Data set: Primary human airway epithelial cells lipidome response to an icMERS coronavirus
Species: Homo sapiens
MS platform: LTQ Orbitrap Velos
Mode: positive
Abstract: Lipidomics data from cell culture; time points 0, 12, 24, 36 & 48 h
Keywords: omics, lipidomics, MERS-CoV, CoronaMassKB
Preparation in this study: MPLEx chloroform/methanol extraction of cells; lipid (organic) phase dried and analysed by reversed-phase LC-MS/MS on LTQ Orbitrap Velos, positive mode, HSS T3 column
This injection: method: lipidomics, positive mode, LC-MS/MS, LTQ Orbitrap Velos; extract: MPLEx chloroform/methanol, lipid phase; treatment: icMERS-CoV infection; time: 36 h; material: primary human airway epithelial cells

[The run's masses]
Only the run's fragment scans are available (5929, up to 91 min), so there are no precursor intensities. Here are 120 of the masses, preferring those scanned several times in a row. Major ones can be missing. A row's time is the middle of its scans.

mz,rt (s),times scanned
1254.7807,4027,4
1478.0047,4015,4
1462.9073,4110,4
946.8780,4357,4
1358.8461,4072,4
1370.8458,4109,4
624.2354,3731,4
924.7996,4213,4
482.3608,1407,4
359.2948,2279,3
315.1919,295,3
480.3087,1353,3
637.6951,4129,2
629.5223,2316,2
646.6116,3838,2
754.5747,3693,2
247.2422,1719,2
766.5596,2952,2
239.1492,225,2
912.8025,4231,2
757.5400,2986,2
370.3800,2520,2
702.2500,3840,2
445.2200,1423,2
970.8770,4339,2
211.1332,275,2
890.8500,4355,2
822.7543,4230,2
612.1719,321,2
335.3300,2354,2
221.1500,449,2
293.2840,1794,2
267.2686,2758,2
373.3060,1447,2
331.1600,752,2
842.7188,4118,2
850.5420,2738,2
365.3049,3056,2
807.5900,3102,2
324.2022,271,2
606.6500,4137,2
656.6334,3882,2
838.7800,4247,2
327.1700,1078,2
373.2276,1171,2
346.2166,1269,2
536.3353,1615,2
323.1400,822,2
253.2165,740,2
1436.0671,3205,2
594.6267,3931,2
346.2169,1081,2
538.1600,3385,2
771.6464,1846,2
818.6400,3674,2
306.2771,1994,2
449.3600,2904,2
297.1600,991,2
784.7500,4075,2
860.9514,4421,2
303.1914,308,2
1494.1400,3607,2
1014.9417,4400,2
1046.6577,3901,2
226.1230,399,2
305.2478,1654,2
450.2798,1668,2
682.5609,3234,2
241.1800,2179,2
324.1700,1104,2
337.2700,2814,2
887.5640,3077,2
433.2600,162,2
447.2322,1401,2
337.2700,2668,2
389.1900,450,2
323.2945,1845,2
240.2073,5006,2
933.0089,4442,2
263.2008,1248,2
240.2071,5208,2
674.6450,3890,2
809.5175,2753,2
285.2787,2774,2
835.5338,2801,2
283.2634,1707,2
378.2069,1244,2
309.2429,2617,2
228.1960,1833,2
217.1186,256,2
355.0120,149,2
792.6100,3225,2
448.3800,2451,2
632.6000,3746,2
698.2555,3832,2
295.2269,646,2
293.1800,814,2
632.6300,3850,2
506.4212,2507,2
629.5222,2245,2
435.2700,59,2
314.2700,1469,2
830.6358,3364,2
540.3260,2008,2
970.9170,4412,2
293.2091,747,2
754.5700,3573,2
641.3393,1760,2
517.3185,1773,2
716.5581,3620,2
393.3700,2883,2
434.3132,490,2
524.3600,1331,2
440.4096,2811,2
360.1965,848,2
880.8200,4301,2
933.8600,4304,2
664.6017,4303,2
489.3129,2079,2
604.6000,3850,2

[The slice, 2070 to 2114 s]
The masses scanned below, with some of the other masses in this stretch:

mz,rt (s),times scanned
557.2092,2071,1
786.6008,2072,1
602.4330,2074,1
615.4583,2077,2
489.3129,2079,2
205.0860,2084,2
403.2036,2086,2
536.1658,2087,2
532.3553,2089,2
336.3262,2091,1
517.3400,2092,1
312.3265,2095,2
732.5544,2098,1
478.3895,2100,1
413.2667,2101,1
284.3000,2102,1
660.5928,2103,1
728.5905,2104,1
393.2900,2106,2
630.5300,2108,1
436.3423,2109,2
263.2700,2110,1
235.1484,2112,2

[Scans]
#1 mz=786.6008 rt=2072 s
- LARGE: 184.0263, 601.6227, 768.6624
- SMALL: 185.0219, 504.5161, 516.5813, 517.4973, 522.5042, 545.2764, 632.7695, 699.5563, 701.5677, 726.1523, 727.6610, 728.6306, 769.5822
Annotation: Tentative composition C44H85NO8P+. Much of the strong signal is not assigned to this ion.

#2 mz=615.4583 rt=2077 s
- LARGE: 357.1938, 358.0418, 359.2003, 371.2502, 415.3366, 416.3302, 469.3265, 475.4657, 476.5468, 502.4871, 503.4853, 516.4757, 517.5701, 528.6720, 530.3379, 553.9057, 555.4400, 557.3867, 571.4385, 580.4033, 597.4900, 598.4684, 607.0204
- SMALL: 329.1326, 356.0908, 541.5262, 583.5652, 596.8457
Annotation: Tentative composition C33H63N2O8+. This scan alone may not settle the call. Much of the strong signal is not assigned to this ion.

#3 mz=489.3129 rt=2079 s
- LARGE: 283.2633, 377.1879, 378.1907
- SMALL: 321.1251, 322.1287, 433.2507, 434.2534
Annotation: Tentative composition C29H46O4P+. This scan alone may not settle the call.

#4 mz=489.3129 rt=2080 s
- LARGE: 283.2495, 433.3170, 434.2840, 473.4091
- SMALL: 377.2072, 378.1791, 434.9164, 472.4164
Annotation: Tentative composition C29H46O4P+. This scan alone may not settle the call.

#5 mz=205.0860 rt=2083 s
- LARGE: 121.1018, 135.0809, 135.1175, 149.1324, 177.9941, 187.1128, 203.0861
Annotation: Tentative composition C12H13O3+. This spectrum alone may not be enough to confirm it.

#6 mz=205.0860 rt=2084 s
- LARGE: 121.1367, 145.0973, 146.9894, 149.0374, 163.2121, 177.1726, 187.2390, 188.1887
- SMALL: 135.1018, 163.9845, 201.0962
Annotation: No confident formula. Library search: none.

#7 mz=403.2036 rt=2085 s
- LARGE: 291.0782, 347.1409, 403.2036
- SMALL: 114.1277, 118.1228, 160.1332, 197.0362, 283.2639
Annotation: Tentative composition C23H32O4P+. Confidence 0.60.
Annotated peaks:
- 197.0362 = C9H10O3P+
- 291.0782 = C15H16O4P+
- 347.1409 = C19H24O4P+
- 403.2036 = C23H32O4P+ precursor
Possible structures for C23H31O4P [M+H]+ (probability):
- Cc1cc2c(c(C(C)(C)C)c1)OP(=O)(O)Oc1c(cc(C)cc1C(C)(C)C)C2, p=0.29
- other, p=0.71

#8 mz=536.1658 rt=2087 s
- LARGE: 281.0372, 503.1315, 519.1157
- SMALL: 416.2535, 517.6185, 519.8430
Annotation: Likely siloxane background ion. This scan alone may not settle the call. Confidence 0.93.

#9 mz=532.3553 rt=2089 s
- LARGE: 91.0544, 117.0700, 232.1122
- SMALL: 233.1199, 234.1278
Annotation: By mass alone: 117.0700 C9H9+, 91.0544 C7H7+. Formula candidates: C38H46NO+, score 0.10. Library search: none.

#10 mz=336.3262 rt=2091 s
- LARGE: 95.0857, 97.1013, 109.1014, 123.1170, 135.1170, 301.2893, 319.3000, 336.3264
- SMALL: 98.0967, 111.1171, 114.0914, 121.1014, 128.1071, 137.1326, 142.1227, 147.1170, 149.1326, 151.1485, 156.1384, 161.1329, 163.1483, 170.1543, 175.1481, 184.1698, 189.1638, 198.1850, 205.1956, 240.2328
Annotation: The ion is C22H42NO+. Confidence 0.98.
Annotated peaks:
- 95.0857 = C7H11+
- 97.1013 = C7H13+
- 98.0967 = C6H12N+
- 109.1014 = C8H13+
- 111.1171 = C8H15+
- 114.0914 = C6H12NO+
- 121.1014 = C9H13+
- 123.1170 = C9H15+
- 128.1071 = C7H14NO+
- 135.1170 = C10H15+
- 137.1326 = C10H17+
- 142.1227 = C8H16NO+
- 147.1170 = C11H15+
- 149.1326 = C11H17+
- 151.1485 = C11H19+
- 156.1384 = C9H18NO+
- 161.1329 = C12H17+
- 163.1483 = C12H19+
- 170.1543 = C10H20NO+
- 175.1481 = C13H19+
- 184.1698 = C11H22NO+
- 198.1850 = C12H24NO+
- 205.1956 = C15H25+
- 240.2328 = C15H30NO+
- 301.2893 = C22H37+
- 319.3000 = C22H39O+
- 336.3264 = C22H42NO+ precursor

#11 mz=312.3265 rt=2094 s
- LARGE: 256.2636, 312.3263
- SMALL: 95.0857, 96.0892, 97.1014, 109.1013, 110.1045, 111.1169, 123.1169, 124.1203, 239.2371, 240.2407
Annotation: Ion C20H42NO+, likely [M+H]+ of C20H41NO; structure open. Confidence 0.93.
Annotated peaks:
- 95.0857 = C7H11+
- 97.1014 = C7H13+
- 109.1013 = C8H13+
- 256.2636 = C16H34NO+
- 312.3263 = C20H42NO+ precursor

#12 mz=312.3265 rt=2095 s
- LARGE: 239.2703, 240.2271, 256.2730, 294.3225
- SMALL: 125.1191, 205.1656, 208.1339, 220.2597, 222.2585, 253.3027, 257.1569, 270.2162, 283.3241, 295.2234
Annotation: The ion is C20H42NO+. This scan alone may not settle the call. Much of the strong signal is not assigned to this ion.

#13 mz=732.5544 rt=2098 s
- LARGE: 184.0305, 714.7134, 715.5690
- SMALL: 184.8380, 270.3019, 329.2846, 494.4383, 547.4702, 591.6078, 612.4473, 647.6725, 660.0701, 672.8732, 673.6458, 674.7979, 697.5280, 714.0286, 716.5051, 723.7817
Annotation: Tentative composition C40H79NO8P+. Confidence 0.59.
Annotated peaks:
- 547.4702 = C35H63O4+

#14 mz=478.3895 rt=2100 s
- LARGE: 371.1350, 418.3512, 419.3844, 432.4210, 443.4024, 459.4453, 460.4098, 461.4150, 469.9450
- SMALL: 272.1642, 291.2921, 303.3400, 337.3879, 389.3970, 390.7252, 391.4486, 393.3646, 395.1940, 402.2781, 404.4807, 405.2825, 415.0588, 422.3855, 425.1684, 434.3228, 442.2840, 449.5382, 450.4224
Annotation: Tentative composition C29H52NO4+. This scan alone may not settle the call. Much of the strong signal is not assigned to this ion.

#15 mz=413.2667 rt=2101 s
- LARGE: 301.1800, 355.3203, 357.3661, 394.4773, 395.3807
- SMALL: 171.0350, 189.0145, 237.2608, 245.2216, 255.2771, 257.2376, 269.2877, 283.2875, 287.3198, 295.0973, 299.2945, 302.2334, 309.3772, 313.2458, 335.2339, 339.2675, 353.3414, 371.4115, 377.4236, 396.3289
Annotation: Tentative composition C24H38NaO4+. Confidence 0.58.
Annotated peaks:
- 301.1800 = C19H25O3+
- 335.2339 = C22H32NaO+

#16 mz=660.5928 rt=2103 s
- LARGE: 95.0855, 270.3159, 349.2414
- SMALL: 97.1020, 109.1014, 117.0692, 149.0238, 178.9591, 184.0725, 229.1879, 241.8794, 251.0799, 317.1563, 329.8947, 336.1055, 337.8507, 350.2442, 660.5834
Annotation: Tentative composition C42H78NO4+. Confidence 0.71.
Annotated peaks:
- 95.0855 = C7H11+
- 97.1020 = C7H13+
- 109.1014 = C8H13+
- 117.0692 = C9H9+
- 149.0238 = C8H5O3+
- 270.3159 = C18H40N+
Possible structures for C42H77NO4 [M+H]+ (probability):
- CCCCCCCCCCCCCCCCCCNC(=O)CCC(C)C1CCC2C3C(O)CC4CC(O)CCC4(C)C3CC(O)C12C, p=0.25
- CCCCCCCCCCCCCCCCCCNC(=O)CCC(C)C1CCC2C3C(O)C(O)C4CC(O)CCC4(C)C3CCC12C (in silico), p=0.11
- other, p=0.64

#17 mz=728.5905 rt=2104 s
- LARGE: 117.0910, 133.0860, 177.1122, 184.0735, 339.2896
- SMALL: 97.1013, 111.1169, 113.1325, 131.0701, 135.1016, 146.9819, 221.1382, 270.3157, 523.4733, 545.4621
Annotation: Tentatively CCCCCCCCCCCCCCCCCCOCCOCCOCCOCCOCCOCCOCCOCCOCCOCCO or a related isomer (C38H78O11, [M+NH4]+). Confidence 0.67.
Annotated peaks:
- 97.1013 = C7H13+
- 111.1169 = C8H15+
- 117.0910 = C6H13O2+
- 270.3157 = C18H40N+
- 339.2896 = C21H39O3+

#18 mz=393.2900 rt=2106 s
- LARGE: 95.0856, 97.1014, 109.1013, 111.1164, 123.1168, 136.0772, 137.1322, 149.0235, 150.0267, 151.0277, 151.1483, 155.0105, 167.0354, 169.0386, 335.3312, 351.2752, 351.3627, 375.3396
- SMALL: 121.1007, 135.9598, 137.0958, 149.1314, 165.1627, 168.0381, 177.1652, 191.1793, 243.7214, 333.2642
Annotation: By mass alone: 151.1483 C11H19+, 137.1322 C10H17+, 123.1168 C9H15+, 121.1007 C9H13+, 111.1164 C8H15+, 109.1013 C8H13+, 97.1014 C7H13+, 95.0856 C7H11+. No confident formula. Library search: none.

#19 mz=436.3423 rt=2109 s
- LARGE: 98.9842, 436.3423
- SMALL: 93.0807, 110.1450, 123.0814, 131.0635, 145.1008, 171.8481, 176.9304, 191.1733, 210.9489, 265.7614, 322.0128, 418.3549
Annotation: Tentative composition C26H46NO4+. This scan alone may not settle the call.

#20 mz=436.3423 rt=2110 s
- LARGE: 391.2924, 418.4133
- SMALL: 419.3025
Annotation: Tentative composition C26H46NO4+. This scan alone may not settle the call. Much of the strong signal is not assigned to this ion.

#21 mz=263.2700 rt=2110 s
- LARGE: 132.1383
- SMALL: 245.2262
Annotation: Tentative composition C14H35N2O2+. Confidence 0.74.
Annotated peaks:
- 132.1383 = C7H18NO+

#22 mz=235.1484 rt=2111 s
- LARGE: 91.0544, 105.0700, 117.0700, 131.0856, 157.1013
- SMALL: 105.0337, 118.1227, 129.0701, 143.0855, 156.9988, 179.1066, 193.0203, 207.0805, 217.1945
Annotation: The ion is C18H19+. Confidence 0.94.
Annotated peaks:
- 91.0544 = C7H7+
- 105.0700 = C8H9+
- 117.0700 = C9H9+
- 131.0856 = C10H11+
- 143.0855 = C11H11+
- 157.1013 = C12H13+

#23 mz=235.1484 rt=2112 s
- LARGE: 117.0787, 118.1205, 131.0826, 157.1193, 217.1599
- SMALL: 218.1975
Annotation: The ion is C18H19+. This scan alone may not settle the call. Much of the strong signal is not assigned to this ion.

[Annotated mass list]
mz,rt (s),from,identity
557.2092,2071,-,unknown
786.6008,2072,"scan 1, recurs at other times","tentatively C44H85NO8P+ (the spectrum may be mixed) (perhaps background, or a peak's tail)"
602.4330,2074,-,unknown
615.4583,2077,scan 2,tentatively C33H63N2O8+ (the spectrum may be mixed)
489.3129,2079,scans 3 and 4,tentatively C29H46O4P+
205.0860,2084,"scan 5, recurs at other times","tentatively C12H13O3+ (perhaps background, or a peak's tail)"
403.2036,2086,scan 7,tentatively C23H32O4P+
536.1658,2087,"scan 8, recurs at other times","probably a siloxane background ion (perhaps background, or a peak's tail)"
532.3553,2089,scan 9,unknown
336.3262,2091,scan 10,C22H42NO+
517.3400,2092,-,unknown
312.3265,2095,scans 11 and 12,probably C20H41NO [M+H]+
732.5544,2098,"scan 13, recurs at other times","tentatively C40H79NO8P+ (perhaps background, or a peak's tail)"
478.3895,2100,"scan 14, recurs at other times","tentatively C29H52NO4+ (the spectrum may be mixed) (perhaps background, or a peak's tail)"
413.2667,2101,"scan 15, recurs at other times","tentatively C24H38NaO4+ (perhaps background, or a peak's tail)"
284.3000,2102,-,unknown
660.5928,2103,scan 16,tentatively C42H78NO4+
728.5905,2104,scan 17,"tentatively CCCCCCCCCCCCCCCCCCOCCOCCOCCOCCOCCOCCOCCOCCOCCOCCO or an isomer, C38H78O11 [M+NH4]+, usually a lab contaminant"
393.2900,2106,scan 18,unknown
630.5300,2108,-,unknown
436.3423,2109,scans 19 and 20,tentatively C26H46NO4+
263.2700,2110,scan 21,tentatively C14H35N2O2+
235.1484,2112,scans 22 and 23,C18H19+